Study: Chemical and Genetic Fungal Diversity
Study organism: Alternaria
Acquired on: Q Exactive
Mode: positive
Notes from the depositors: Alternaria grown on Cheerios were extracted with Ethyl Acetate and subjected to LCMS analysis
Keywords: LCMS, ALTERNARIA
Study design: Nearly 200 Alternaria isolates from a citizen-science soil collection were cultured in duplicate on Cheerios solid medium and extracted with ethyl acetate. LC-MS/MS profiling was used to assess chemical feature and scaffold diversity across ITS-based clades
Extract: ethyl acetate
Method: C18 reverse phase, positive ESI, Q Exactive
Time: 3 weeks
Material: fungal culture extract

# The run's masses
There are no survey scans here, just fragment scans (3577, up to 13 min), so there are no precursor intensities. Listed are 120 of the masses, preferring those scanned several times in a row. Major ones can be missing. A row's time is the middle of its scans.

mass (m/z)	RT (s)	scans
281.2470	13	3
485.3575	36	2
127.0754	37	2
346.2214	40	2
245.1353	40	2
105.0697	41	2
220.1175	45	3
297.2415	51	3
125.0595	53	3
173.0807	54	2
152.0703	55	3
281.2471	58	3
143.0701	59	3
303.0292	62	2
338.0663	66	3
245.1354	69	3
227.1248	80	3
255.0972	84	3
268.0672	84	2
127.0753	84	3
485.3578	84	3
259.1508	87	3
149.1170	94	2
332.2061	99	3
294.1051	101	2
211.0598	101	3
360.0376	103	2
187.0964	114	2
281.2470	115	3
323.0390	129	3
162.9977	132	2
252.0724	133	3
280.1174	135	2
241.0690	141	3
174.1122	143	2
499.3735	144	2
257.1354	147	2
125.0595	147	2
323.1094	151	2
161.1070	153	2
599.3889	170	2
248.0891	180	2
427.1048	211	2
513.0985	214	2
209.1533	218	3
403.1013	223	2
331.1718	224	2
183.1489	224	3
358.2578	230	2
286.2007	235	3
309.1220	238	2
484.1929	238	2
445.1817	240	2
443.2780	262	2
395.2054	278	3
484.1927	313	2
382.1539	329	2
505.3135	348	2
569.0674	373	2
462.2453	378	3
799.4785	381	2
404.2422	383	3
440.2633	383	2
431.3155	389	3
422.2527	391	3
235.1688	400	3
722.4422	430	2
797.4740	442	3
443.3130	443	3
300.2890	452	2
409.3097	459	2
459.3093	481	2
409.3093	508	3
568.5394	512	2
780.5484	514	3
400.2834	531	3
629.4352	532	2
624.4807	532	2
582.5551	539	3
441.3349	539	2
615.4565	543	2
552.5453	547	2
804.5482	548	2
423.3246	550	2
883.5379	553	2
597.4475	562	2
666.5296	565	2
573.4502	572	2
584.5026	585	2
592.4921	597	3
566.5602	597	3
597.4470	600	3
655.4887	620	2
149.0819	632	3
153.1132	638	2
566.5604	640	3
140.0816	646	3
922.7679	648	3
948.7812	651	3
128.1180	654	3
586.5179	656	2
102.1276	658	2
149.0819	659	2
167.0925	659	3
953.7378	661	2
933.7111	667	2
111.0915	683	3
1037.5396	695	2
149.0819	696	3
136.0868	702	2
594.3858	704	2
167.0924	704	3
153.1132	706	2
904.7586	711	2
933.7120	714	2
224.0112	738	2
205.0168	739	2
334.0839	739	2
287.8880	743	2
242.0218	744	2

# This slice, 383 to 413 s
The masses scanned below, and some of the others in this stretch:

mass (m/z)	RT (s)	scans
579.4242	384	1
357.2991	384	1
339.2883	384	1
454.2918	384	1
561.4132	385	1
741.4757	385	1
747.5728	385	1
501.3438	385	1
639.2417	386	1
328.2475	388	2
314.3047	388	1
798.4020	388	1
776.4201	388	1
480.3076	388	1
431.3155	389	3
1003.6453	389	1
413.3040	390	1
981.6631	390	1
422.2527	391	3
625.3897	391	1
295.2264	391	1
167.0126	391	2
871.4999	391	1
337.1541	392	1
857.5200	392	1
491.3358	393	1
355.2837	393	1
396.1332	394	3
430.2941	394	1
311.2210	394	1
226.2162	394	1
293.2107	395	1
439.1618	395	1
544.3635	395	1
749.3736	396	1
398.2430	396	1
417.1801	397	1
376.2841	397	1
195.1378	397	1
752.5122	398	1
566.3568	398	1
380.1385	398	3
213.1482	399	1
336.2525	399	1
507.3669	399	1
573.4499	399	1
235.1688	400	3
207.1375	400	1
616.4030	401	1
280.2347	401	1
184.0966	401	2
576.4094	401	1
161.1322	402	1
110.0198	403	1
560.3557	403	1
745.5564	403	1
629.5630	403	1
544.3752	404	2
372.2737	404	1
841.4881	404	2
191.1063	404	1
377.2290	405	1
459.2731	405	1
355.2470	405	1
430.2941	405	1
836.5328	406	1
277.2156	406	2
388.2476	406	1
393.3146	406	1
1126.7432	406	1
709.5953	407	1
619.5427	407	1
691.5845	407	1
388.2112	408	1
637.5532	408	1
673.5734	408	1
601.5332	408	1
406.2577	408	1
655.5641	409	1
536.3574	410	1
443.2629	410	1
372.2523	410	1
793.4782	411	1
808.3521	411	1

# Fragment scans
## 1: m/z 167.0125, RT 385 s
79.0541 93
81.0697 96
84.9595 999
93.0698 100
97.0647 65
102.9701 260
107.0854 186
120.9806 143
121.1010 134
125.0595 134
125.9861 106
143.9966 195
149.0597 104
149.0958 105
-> Reads as calcium adduct ion (CaC5H7N2O2+).

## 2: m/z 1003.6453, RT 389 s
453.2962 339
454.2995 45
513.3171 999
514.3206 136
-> Ion formula C58H92NaO12+; adduct and structure open.
Peak formulas, by exact mass:
  513.3171 C29H46NaO6+
  453.2962 C27H42NaO4+

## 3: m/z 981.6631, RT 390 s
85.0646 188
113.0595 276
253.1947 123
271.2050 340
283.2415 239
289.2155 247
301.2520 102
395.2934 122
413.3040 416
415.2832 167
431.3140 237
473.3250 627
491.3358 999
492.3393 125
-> Ion formula C58H93O12+; adduct and structure open.
Peak formulas, by exact mass:
  491.3358 C29H47O6+
  473.3250 C29H45O5+
  431.3140 C27H43O4+
  415.2832 C26H39O4+
  413.3040 C27H41O3+
  395.2934 C27H39O2+
  301.2520 C21H33O+
  289.2155 C19H29O2+
  283.2415 C21H31+
  271.2050 C19H27O+
  253.1947 C19H25+
  113.0595 C6H9O2+
  85.0646 C5H9O+

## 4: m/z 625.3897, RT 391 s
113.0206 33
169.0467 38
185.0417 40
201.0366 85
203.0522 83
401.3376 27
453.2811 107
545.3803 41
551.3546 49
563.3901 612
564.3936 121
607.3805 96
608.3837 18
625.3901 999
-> Likely formula C32H58O10 ([M+Na]+, ion C32H58NaO10+).
Peak formulas, by exact mass:
  625.3901 C32H58NaO10+ precursor
  607.3805 C32H56NaO9+
  563.3901 C31H56NaO7+
  551.3546 C29H52NaO8+
  545.3803 C31H54NaO6+
  453.2811 C23H42NaO7+
  401.3376 C25H46NaO2+
  203.0522 C6H12NaO6+
  201.0366 C6H10NaO6+
  185.0417 C6H10NaO5+
  169.0467 C6H10NaO4+
  113.0206 C3H6NaO3+
Candidates for C32H58O10 [M+Na]+, with the chance of each:
  22% Bionectriol B, CCC(C)CC(C)CC(C)C(OC1OC(CO)C(O)C(O)C1O)C(C)C=C(C)C(O)C(C)C=C(C)C(O)C(C)C(=O)O
  78% something else

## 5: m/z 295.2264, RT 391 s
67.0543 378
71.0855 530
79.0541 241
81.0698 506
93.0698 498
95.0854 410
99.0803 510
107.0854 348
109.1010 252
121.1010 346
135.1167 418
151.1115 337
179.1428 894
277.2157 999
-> Likely formula C18H30O3 ([M+H]+, ion C18H31O3+).
Peak formulas, by exact mass:
  277.2157 C18H29O2+
  179.1428 C12H19O+
  151.1115 C10H15O+
  135.1167 C10H15+
  121.1010 C9H13+
  109.1010 C8H13+
  107.0854 C8H11+
  99.0803 C6H11O+
  95.0854 C7H11+
  93.0698 C7H9+
  81.0698 C6H9+
  79.0541 C6H7+
  71.0855 C5H11+
  67.0543 C5H7+

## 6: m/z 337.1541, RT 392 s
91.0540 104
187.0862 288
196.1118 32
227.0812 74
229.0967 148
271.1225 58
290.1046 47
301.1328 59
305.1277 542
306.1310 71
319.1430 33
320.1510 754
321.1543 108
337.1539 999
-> Likely formula C20H20N2O3 ([M+H]+, ion C20H21N2O3+).
Peak formulas, by exact mass:
  337.1539 C20H21N2O3+ precursor
  320.1510 C20H20N2O2+•
  319.1430 C20H19N2O2+
  305.1277 C19H17N2O2+
  301.1328 C20H17N2O+
  271.1225 C19H15N2+
  229.0967 C13H13N2O2+
  227.0812 C13H11N2O2+
  196.1118 C14H14N+
  187.0862 C11H11N2O+
  91.0540 C7H7+

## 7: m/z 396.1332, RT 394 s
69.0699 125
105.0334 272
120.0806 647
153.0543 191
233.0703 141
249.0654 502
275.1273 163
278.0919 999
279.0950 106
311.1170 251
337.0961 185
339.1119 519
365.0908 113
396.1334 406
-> Tentative: 6'-methyl-3-phenylspiro[oxirane-2,7'-quinazolino[3,2-a][1,4]benzodiazepine]-5',13'-dione (C24H17N3O3, [M+H]+), CN1C(=O)c2ccccc2-n2c(nc3ccccc3c2=O)C12OC2c1ccccc1, or a close isomer.
Peak formulas, by exact mass:
  396.1334 C24H18N3O3+ precursor
  365.0908 C23H13N2O3+
  339.1119 C22H15N2O2+
  337.0961 C22H13N2O2+
  311.1170 C21H15N2O+
  278.0919 C16H12N3O2+
  249.0654 C15H9N2O2+
  233.0703 C15H9N2O+
  120.0806 C8H10N+
  105.0334 C7H5O+

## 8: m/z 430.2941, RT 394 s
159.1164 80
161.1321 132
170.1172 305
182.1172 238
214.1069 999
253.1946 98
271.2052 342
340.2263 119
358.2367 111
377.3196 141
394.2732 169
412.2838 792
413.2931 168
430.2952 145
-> C26H39NO4, [M+H]+: CCC(C)c1c(O)c(C(=O)C2C3C(C)CC(C)CC3C=CC2C2(C)OC2C)c(O)n1C or an isomer (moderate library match).
Peak formulas, by exact mass:
  430.2952 C26H40NO4+ precursor
  412.2838 C26H38NO3+
  394.2732 C26H36NO2+
  358.2367 C22H32NO3+
  340.2263 C22H30NO2+
  214.1069 C10H16NO4+
  182.1172 C10H16NO2+
  170.1172 C9H16NO2+
  161.1321 C12H17+
  159.1164 C12H15+

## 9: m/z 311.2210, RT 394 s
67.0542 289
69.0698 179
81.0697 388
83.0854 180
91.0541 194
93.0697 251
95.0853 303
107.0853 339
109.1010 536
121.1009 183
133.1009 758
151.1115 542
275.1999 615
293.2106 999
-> Ion formula C18H31O4+; adduct and structure open.
Peak formulas, by exact mass:
  293.2106 C18H29O3+
  275.1999 C18H27O2+
  151.1115 C10H15O+
  133.1009 C10H13+
  121.1009 C9H13+
  109.1010 C8H13+
  107.0853 C8H11+
  95.0853 C7H11+
  93.0697 C7H9+
  91.0541 C7H7+
  83.0854 C6H11+
  81.0697 C6H9+
  69.0698 C5H9+
  67.0542 C5H7+

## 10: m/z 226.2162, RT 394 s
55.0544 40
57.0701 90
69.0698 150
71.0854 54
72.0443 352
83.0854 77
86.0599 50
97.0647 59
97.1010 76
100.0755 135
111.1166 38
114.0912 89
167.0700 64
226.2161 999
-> Likely formula C14H27NO ([M+H]+, ion C14H28NO+).
Peak formulas, by exact mass:
  226.2161 C14H28NO+ precursor
  114.0912 C6H12NO+
  111.1166 C8H15+
  100.0755 C5H10NO+
  97.1010 C7H13+
  97.0647 C6H9O+
  86.0599 C4H8NO+
  83.0854 C6H11+
  72.0443 C3H6NO+
  71.0854 C5H11+
  69.0698 C5H9+
  57.0701 C4H9+
  55.0544 C4H7+

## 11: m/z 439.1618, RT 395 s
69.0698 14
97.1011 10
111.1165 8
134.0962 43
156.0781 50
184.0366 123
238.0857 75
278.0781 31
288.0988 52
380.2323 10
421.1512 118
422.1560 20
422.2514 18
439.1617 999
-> Likely formula C25H24N2O4 ([M+Na]+, ion C25H24N2NaO4+). Another ion of the same compound would help confirm this.
Peak formulas, by exact mass:
  439.1617 C25H24N2NaO4+ precursor
  421.1512 C25H22N2NaO3+
  288.0988 C17H15NNaO2+
  278.0781 C15H13NNaO3+
  238.0857 C15H12NO2+
  184.0366 C9H7NNaO2+
  156.0781 C9H11NNa+
  134.0962 C9H12N+
  111.1165 C8H15+
  97.1011 C7H13+
  69.0698 C5H9+

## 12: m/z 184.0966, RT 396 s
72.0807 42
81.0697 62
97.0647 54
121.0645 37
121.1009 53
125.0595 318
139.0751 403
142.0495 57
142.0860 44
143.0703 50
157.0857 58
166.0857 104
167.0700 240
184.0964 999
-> Likely formula C9H13NO3 ([M+H]+, ion C9H14NO3+).
Peak formulas, by exact mass:
  184.0964 C9H14NO3+ precursor
  167.0700 C9H11O3+
  166.0857 C9H12NO2+
  157.0857 C8H13O3+
  143.0703 C7H11O3+
  142.0860 C7H12NO2+
  142.0495 C6H8NO3+
  139.0751 C8H11O2+
  125.0595 C7H9O2+
  121.0645 C8H9O+
  97.0647 C6H9O+
  81.0697 C6H9+
  72.0807 C4H10N+
Candidates for C9H13NO3 [M+H]+, with the chance of each:
  20% 3-Aipta, CC(=O)C1=C(O)C(C(C)C)NC1=O
  80% something else

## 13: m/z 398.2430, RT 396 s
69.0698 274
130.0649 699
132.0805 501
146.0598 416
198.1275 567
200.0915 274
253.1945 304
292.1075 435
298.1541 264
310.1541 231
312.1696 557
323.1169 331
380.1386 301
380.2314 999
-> Likely formula C23H31N3O3 ([M+H]+, ion C23H32N3O3+).
Peak formulas, by exact mass:
  380.2314 C23H30N3O2+
  312.1696 C18H22N3O2+
  310.1541 C18H20N3O2+
  298.1541 C17H20N3O2+
  253.1945 C19H25+
  198.1275 C14H16N+
  146.0598 C9H8NO+
  132.0805 C9H10N+
  130.0649 C9H8N+
  69.0698 C5H9+

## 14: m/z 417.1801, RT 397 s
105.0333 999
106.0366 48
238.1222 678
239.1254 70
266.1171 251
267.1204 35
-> Elutes with scan 11, and the two masses fit one molecule, C25H24N2O4, as [M+Na]+ there and [M+H]+ here. That would make the ion C25H25N2O4+.
Peak formulas, by exact mass:
  266.1171 C17H16NO2+
  238.1222 C16H16NO+
  105.0333 C7H5O+

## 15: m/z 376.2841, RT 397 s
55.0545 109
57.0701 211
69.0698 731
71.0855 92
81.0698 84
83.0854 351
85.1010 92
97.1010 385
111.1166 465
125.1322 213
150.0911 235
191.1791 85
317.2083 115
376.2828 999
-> Ion formula probably C23H38NO3+.
Peak formulas, by exact mass:
  376.2828 C23H38NO3+ precursor
  191.1791 C14H23+
  150.0911 C9H12NO+
  125.1322 C9H17+
  111.1166 C8H15+
  97.1010 C7H13+
  85.1010 C6H13+
  83.0854 C6H11+
  81.0698 C6H9+
  71.0855 C5H11+
  69.0698 C5H9+
  57.0701 C4H9+
  55.0545 C4H7+

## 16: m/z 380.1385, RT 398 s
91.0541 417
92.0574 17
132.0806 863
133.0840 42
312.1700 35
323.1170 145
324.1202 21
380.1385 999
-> Ion formula C24H18N3O2+; adduct and structure open. Likely class: Pyrimidodiazepines.
Peak formulas, by exact mass:
  380.1385 C24H18N3O2+ precursor
  323.1170 C22H15N2O+
  132.0806 C9H10N+
  91.0541 C7H7+

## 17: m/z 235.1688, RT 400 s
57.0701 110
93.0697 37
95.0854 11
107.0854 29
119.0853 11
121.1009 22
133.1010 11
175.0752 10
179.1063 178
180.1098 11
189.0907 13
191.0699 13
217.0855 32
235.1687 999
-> Likely formula C15H22O2 ([M+H]+, ion C15H23O2+).
Peak formulas, by exact mass:
  235.1687 C15H23O2+ precursor
  179.1063 C11H15O2+
  133.1010 C10H13+
  121.1009 C9H13+
  119.0853 C9H11+
  107.0854 C8H11+
  95.0854 C7H11+
  93.0697 C7H9+
  57.0701 C4H9+
Candidates for C15H22O2 [M+H]+, with the chance of each:
  37% 3,5-Ditert-butyl-4-hydroxybenzaldehyde, CC(C)(C)c1cc(C=O)cc(C(C)(C)C)c1O
  19% 3,5-Di-tert-butylsalicylaldehyde, CC(C)(C)c1cc(C=O)c(O)c(C(C)(C)C)c1
  4% 3,5-Di-tert-butylbenzoic acid, CC(C)(C)c1cc(C(=O)O)cc(C(C)(C)C)c1
  40% something else

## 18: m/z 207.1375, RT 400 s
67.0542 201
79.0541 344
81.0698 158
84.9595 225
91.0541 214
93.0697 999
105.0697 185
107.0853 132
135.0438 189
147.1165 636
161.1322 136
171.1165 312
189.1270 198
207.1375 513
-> Ion formula C13H19O2+; adduct and structure open.
Peak formulas, by exact mass:
  207.1375 C13H19O2+ precursor
  189.1270 C13H17O+
  171.1165 C13H15+
  161.1322 C12H17+
  147.1165 C11H15+
  135.0438 C8H7O2+
  107.0853 C8H11+
  105.0697 C8H9+
  93.0697 C7H9+
  91.0541 C7H7+
  81.0698 C6H9+
  79.0541 C6H7+
  67.0542 C5H7+

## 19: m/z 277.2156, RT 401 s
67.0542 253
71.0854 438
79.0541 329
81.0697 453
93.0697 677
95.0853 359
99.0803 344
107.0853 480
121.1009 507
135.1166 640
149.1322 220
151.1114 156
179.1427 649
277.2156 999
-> Ion formula C18H29O2+; adduct and structure open. Possibly formed in the source.
Peak formulas, by exact mass:
  277.2156 C18H29O2+ precursor
  179.1427 C12H19O+
  151.1114 C10H15O+
  149.1322 C11H17+
  135.1166 C10H15+
  121.1009 C9H13+
  107.0853 C8H11+
  99.0803 C6H11O+
  95.0853 C7H11+
  93.0697 C7H9+
  81.0697 C6H9+
  79.0541 C6H7+
  71.0854 C5H11+
  67.0542 C5H7+

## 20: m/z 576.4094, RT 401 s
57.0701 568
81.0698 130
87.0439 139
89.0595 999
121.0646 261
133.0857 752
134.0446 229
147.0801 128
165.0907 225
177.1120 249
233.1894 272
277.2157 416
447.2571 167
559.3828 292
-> Ion formula C30H58NO9+; adduct and structure open.
Peak formulas, by exact mass:
  559.3828 C30H55O9+
  447.2571 C22H39O9+
  277.2157 C18H29O2+
  233.1894 C16H25O+
  177.1120 C8H17O4+
  165.0907 C10H13O2+
  147.0801 C10H11O+
  133.0857 C6H13O3+
  121.0646 C8H9O+
  89.0595 C4H9O2+
  87.0439 C4H7O2+
  81.0698 C6H9+
  57.0701 C4H9+

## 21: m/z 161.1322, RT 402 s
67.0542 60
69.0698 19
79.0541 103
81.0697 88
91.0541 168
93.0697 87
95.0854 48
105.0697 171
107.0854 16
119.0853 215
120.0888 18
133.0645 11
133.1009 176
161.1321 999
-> Ion formula C12H17+; adduct and structure open.
Peak formulas, by exact mass:
  161.1321 C12H17+ precursor
  133.1009 C10H13+
  119.0853 C9H11+
  107.0854 C8H11+
  105.0697 C8H9+
  95.0854 C7H11+
  93.0697 C7H9+
  91.0541 C7H7+
  81.0697 C6H9+
  79.0541 C6H7+
  69.0698 C5H9+
  67.0542 C5H7+

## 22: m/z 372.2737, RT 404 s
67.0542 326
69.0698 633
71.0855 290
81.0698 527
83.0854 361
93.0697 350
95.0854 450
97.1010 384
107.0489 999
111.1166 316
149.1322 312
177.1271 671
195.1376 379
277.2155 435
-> Ion formula C20H38NO5+; adduct and structure open.
Peak formulas, by exact mass:
  277.2155 C18H29O2+
  195.1376 C12H19O2+
  177.1271 C12H17O+
  149.1322 C11H17+
  111.1166 C8H15+
  107.0489 C7H7O+
  97.1010 C7H13+
  95.0854 C7H11+
  93.0697 C7H9+
  83.0854 C6H11+
  81.0698 C6H9+
  71.0855 C5H11+
  69.0698 C5H9+
  67.0542 C5H7+

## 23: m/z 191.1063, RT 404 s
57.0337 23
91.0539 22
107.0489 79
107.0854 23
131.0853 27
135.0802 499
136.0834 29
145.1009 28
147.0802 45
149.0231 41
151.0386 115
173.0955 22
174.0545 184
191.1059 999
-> Ion formula C12H15O2+; adduct and structure open.
Peak formulas, by exact mass:
  191.1059 C12H15O2+ precursor
  173.0955 C12H13O+
  147.0802 C10H11O+
  145.1009 C11H13+
  135.0802 C9H11O+
  131.0853 C10H11+
  107.0854 C8H11+
  107.0489 C7H7O+
  91.0539 C7H7+
  57.0337 C3H5O+

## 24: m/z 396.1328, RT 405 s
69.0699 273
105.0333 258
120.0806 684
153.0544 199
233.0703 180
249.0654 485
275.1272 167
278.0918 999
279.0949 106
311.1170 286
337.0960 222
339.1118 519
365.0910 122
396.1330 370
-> C24H17N3O3, [M+H]+: 6'-methyl-3-phenylspiro[oxirane-2,7'-quinazolino[3,2-a][1,4]benzodiazepine]-5',13'-dione or an isomer (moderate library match). CN1C(=O)c2ccccc2-n2c(nc3ccccc3c2=O)C12OC2c1ccccc1.
Peak formulas, by exact mass:
  396.1330 C24H18N3O3+ precursor
  365.0910 C23H13N2O3+
  339.1118 C22H15N2O2+
  337.0960 C22H13N2O2+
  311.1170 C21H15N2O+
  278.0918 C16H12N3O2+
  249.0654 C15H9N2O2+
  233.0703 C15H9N2O+
  120.0806 C8H10N+
  105.0333 C7H5O+

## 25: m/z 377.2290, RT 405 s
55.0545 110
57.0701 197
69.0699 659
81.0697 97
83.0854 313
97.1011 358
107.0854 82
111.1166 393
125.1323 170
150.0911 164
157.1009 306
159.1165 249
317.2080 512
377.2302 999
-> Likely formula C20H34O5 ([M+Na]+, ion C20H34NaO5+).
Peak formulas, by exact mass:
  377.2302 C20H34NaO5+ precursor
  317.2080 C18H30NaO3+
  159.1165 C12H15+
  157.1009 C12H13+
  125.1323 C9H17+
  111.1166 C8H15+
  107.0854 C8H11+
  97.1011 C7H13+
  83.0854 C6H11+
  81.0697 C6H9+
  69.0699 C5H9+
  57.0701 C4H9+
  55.0545 C4H7+

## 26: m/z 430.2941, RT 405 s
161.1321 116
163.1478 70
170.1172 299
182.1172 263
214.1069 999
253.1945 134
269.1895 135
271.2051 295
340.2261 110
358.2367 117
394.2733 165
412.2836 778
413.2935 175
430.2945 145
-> Level 2: C26H39NO4 | [M+H]+ | CCC(C)c1c(O)c(C(=O)C2C3C(C)CC(C)CC3C=CC2C2(C)OC2C)c(O)n1C.
Peak formulas, by exact mass:
  430.2945 C26H40NO4+ precursor
  412.2836 C26H38NO3+
  394.2733 C26H36NO2+
  358.2367 C22H32NO3+ (piece *C1C=CC2CC(C)CC(C)C2C1C(=O)c1c(O)c(C(C)CC)n(C)c1O)
  340.2261 C22H30NO2+
  214.1069 C10H16NO4+
  182.1172 C10H16NO2+
  170.1172 C9H16NO2+ (piece *c1c(O)c(C(C)CC)n(C)c1O)
  163.1478 C12H19+
  161.1321 C12H17+

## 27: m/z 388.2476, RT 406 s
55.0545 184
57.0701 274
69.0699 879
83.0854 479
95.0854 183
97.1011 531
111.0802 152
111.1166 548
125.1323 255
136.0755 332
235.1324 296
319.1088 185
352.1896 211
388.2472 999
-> Ion formula probably C23H34NO4+.
Peak formulas, by exact mass:
  388.2472 C23H34NO4+ precursor
  235.1324 C14H19O3+
  136.0755 C8H10NO+
  125.1323 C9H17+
  111.1166 C8H15+
  111.0802 C7H11O+
  97.1011 C7H13+
  95.0854 C7H11+
  83.0854 C6H11+
  69.0699 C5H9+
  57.0701 C4H9+
  55.0545 C4H7+

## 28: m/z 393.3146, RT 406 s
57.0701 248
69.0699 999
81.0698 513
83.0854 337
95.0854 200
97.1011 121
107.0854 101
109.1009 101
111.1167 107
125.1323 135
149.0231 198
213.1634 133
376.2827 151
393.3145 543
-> Ion formula C28H41O+; adduct and structure open. Likely class: Steroids and steroid derivatives.
Peak formulas, by exact mass:
  393.3145 C28H41O+ precursor
  213.1634 C16H21+
  125.1323 C9H17+
  111.1167 C8H15+
  109.1009 C8H13+
  107.0854 C8H11+
  97.1011 C7H13+
  95.0854 C7H11+
  83.0854 C6H11+
  81.0698 C6H9+
  69.0699 C5H9+
  57.0701 C4H9+
Candidates for C28H44O3 [M+H-2H2O]+, with the chance of each:
  5% 3beta,5alpha-dihydroxyergosta-7,22-dien-6-one, CC(C)C(C)C=CC(C)C1CCC2C3=CC(=O)C4(O)CC(O)CCC4(C)C3CCC21C
  5% CC(C)C(C)C=CC(C)C1CCC2C3=CC(O)C45CC(O)CCC4(C)C3(CCC21C)O5
  4% CC(C)C(C)C=CC(C)C1CCC2C3(O)C=CC4(O)CC(O)CCC4(C)C3=CCC12C
  86% something else

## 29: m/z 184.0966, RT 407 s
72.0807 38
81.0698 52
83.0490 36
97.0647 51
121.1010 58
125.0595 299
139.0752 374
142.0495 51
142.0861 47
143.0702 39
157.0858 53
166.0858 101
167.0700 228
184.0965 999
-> Likely formula C9H13NO3 ([M+H]+, ion C9H14NO3+).
Peak formulas, by exact mass:
  184.0965 C9H14NO3+ precursor
  167.0700 C9H11O3+
  166.0858 C9H12NO2+
  157.0858 C8H13O3+
  143.0702 C7H11O3+
  142.0861 C7H12NO2+
  142.0495 C6H8NO3+
  139.0752 C8H11O2+
  125.0595 C7H9O2+
  97.0647 C6H9O+
  83.0490 C5H7O+
  81.0698 C6H9+
  72.0807 C4H10N+
Candidates for C9H13NO3 [M+H]+, with the chance of each:
  15% 3-Aipta, CC(=O)C1=C(O)C(C(C)C)NC1=O
  85% something else

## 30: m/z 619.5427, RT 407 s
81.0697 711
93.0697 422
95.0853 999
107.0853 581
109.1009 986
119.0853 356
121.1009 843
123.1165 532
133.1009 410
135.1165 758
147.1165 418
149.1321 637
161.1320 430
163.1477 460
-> Precursor ion composition C43H71O2+; no structure assigned.
Peak formulas, by exact mass:
  163.1477 C12H19+
  161.1320 C12H17+
  149.1321 C11H17+
  147.1165 C11H15+
  135.1165 C10H15+
  133.1009 C10H13+
  123.1165 C9H15+
  121.1009 C9H13+
  119.0853 C9H11+
  109.1009 C8H13+
  107.0853 C8H11+
  95.0853 C7H11+
  93.0697 C7H9+
  81.0697 C6H9+

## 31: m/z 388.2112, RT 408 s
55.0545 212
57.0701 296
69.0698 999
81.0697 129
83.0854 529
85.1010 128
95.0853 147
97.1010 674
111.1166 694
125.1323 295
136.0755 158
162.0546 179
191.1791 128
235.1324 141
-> Ion formula C22H30NO5+; adduct and structure open.
Peak formulas, by exact mass:
  235.1324 C14H19O3+
  191.1791 C14H23+
  162.0546 C9H8NO2+
  136.0755 C8H10NO+
  125.1323 C9H17+
  111.1166 C8H15+
  97.1010 C7H13+
  95.0853 C7H11+
  85.1010 C6H13+
  83.0854 C6H11+
  81.0697 C6H9+
  69.0698 C5H9+
  57.0701 C4H9+
  55.0545 C4H7+

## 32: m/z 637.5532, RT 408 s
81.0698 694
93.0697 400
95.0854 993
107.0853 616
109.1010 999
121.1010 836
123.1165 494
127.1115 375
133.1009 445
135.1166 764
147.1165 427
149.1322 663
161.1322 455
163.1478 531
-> Level 4: C43H72O3 | [M+H]+.
Peak formulas, by exact mass:
  163.1478 C12H19+
  161.1322 C12H17+
  149.1322 C11H17+
  147.1165 C11H15+
  135.1166 C10H15+
  133.1009 C10H13+
  127.1115 C8H15O+
  123.1165 C9H15+
  121.1010 C9H13+
  109.1010 C8H13+
  107.0853 C8H11+
  95.0854 C7H11+
  93.0697 C7H9+
  81.0698 C6H9+

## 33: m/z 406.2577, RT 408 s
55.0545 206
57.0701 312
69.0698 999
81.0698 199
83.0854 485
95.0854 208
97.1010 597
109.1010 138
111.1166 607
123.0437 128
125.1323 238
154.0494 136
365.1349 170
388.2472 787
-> Ion formula C23H36NO5+; adduct and structure open.
Peak formulas, by exact mass:
  388.2472 C23H34NO4+
  154.0494 C7H8NO3+
  125.1323 C9H17+
  123.0437 C7H7O2+
  111.1166 C8H15+
  109.1010 C8H13+
  97.1010 C7H13+
  95.0854 C7H11+
  83.0854 C6H11+
  81.0698 C6H9+
  69.0698 C5H9+
  57.0701 C4H9+
  55.0545 C4H7+

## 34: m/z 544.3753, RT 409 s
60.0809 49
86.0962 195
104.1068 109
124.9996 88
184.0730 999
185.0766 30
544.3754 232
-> Ion formula C29H55NO6P+; adduct and structure open.
Peak formulas, by exact mass:
  544.3754 C29H55NO6P+ precursor
  184.0730 C5H15NO4P+
  124.9996 C2H6O4P+
  104.1068 C5H14NO+
  86.0962 C5H12N+
  60.0809 C3H10N+
Candidates for C29H55NO6P [M]+, with the chance of each:
  11% CC1CC=CCCC=CCCCCCCCCCCCCC(OP(=O)(O)OCC[N+](C)(C)C)CC(=O)O1
  89% something else

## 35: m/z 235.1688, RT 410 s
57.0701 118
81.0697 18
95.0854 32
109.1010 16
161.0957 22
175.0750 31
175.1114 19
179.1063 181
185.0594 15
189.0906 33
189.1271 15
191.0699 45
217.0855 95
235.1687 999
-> Likely formula C15H22O2 ([M+H]+, ion C15H23O2+).
Peak formulas, by exact mass:
  235.1687 C15H23O2+ precursor
  189.1271 C13H17O+
  179.1063 C11H15O2+
  175.1114 C12H15O+
  161.0957 C11H13O+
  109.1010 C8H13+
  95.0854 C7H11+
  81.0697 C6H9+
  57.0701 C4H9+
Candidates for C15H22O2 [M+H]+, with the chance of each:
  38% 3,5-Ditert-butyl-4-hydroxybenzaldehyde, CC(C)(C)c1cc(C=O)cc(C(C)(C)C)c1O
  19% 3,5-Di-tert-butylsalicylaldehyde, CC(C)(C)c1cc(C=O)c(O)c(C(C)(C)C)c1
  4% 3,5-Di-tert-butylbenzoic acid, CC(C)(C)c1cc(C(=O)O)cc(C(C)(C)C)c1
  39% something else

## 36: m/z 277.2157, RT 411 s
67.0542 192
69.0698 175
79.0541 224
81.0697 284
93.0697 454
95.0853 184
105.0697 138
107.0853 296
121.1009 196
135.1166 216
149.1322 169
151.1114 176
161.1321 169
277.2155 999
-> Ion formula C18H29O2+; adduct and structure open.
Peak formulas, by exact mass:
  277.2155 C18H29O2+ precursor
  161.1321 C12H17+
  151.1114 C10H15O+
  149.1322 C11H17+
  135.1166 C10H15+
  121.1009 C9H13+
  107.0853 C8H11+
  105.0697 C8H9+
  95.0853 C7H11+
  93.0697 C7H9+
  81.0697 C6H9+
  79.0541 C6H7+
  69.0698 C5H9+
  67.0542 C5H7+

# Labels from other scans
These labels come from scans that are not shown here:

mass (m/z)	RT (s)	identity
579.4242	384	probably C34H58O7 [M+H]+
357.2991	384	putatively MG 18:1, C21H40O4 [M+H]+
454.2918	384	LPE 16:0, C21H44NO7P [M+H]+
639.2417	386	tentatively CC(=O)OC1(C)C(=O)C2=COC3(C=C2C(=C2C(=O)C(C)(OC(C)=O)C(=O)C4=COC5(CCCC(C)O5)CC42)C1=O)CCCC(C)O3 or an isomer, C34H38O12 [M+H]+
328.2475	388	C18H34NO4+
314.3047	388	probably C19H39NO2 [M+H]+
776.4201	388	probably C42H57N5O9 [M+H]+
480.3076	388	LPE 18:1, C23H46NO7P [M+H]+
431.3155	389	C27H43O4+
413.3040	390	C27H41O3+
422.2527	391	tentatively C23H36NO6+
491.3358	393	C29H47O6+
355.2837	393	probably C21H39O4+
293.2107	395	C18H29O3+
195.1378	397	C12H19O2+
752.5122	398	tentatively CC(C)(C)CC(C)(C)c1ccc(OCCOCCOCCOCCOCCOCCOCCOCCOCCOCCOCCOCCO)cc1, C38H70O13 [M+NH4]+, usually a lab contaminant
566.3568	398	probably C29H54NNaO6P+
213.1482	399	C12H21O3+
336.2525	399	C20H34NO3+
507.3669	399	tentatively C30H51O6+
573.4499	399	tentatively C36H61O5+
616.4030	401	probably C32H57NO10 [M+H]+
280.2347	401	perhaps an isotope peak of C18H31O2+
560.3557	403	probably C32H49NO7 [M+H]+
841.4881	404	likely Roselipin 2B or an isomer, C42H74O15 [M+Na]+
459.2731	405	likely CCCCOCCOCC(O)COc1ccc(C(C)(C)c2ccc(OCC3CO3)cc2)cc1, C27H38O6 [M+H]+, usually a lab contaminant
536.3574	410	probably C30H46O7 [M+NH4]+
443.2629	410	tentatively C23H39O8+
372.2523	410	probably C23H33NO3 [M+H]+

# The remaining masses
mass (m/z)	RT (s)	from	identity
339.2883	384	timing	probably [M+H-H2O]+ of the molecule that gives 357.2991 (putatively MG 18:1)
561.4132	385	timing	probably [M+H-H2O]+ of the molecule that gives 579.4242 (C34H58O7)
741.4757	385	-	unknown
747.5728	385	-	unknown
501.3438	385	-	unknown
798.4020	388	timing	probably [M+Na]+ of the molecule that gives 776.4201 (C42H57N5O9)
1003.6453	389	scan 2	C58H92NaO12+
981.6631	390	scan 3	C58H93O12+
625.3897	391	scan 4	probably C32H58O10 [M+Na]+
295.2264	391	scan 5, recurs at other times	probably C18H30O3 [M+H]+ (perhaps background, or a peak's tail)
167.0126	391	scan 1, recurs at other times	probably a calcium adduct ion (perhaps background, or a peak's tail)
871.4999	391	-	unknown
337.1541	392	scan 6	probably C20H20N2O3 [M+H]+
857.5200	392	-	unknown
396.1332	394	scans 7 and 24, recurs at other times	tentatively 6'-methyl-3-phenylspiro[oxirane-2,7'-quinazolino[3,2-a][1,4]benzodiazepine]-5',13'-dione or an isomer, C24H17N3O3 [M+H]+ (perhaps background, or a peak's tail)
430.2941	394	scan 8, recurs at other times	tentatively CCC(C)c1c(O)c(C(=O)C2C3C(C)CC(C)CC3C=CC2C2(C)OC2C)c(O)n1C or an isomer, C26H39NO4 [M+H]+ (perhaps background, or a peak's tail)
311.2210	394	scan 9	C18H31O4+
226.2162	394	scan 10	probably C14H27NO [M+H]+
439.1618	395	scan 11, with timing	probably [M+Na]+ of the molecule that gives 417.1801 (C25H24N2O4)
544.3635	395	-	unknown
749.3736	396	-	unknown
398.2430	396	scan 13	probably C23H31N3O3 [M+H]+
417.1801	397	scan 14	probably C25H24N2O4 [M+H]+
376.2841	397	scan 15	tentatively C23H38NO3+
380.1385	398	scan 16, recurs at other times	C24H18N3O2+ (perhaps background, or a peak's tail)
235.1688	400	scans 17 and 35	probably C15H22O2 [M+H]+
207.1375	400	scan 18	C13H19O2+
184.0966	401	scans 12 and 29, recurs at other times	probably C9H13NO3 [M+H]+ (perhaps background, or a peak's tail)
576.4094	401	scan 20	C30H58NO9+
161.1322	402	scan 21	C12H17+
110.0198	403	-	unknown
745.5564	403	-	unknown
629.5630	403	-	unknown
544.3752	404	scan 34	C29H55NO6P+
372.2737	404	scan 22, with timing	probably [M+NH4]+ of the molecule that gives 377.2290 (C20H34O5)
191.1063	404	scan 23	C12H15O2+
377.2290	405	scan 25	probably C20H34O5 [M+Na]+
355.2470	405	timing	probably [M+H]+ of the molecule that gives 377.2290 (C20H34O5)
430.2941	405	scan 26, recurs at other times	putatively CCC(C)c1c(O)c(C(=O)C2C3C(C)CC(C)CC3C=CC2C2(C)OC2C)c(O)n1C, C26H39NO4 [M+H]+ (perhaps background, or a peak's tail)
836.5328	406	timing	probably [M+NH4]+ of the molecule that gives 841.4881 (likely Roselipin 2B or an isomer)
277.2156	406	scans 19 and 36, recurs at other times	C18H29O2+ (perhaps background, or a peak's tail)
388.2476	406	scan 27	tentatively C23H34NO4+
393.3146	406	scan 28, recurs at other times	C28H41O+ (perhaps background, or a peak's tail)
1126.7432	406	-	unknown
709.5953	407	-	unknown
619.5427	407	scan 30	C43H71O2+
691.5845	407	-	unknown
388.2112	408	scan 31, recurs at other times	C22H30NO5+ (perhaps background, or a peak's tail)
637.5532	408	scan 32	probably C43H72O3 [M+H]+
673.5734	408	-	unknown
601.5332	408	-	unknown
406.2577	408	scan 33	C23H36NO5+
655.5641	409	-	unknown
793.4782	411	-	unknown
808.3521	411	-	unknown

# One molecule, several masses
- At 384 s, 2 masses probably come from one molecule, C34H58O7: 579.4242 [M+H]+ and 561.4132 [M+H-H2O]+.
- At 384 s, 2 masses probably come from one molecule, putatively MG 18:1 (C21H40O4): 357.2991 [M+H]+ and 339.2883 [M+H-H2O]+.
- At 388 s, 2 masses probably come from one molecule, C42H57N5O9: 776.4201 [M+H]+ and 798.4020 [M+Na]+.
- At 397 s, 2 masses probably come from one molecule, C25H24N2O4: 417.1801 [M+H]+ and 439.1618 [M+Na]+.
- At 404 s, 2 masses probably come from one molecule, likely Roselipin 2B or an isomer (C42H74O15): 841.4881 [M+Na]+ and 836.5328 [M+NH4]+.
- At 405 s, 3 masses probably come from one molecule, C20H34O5: 377.2290 [M+Na]+, 355.2470 [M+H]+ and 372.2737 [M+NH4]+.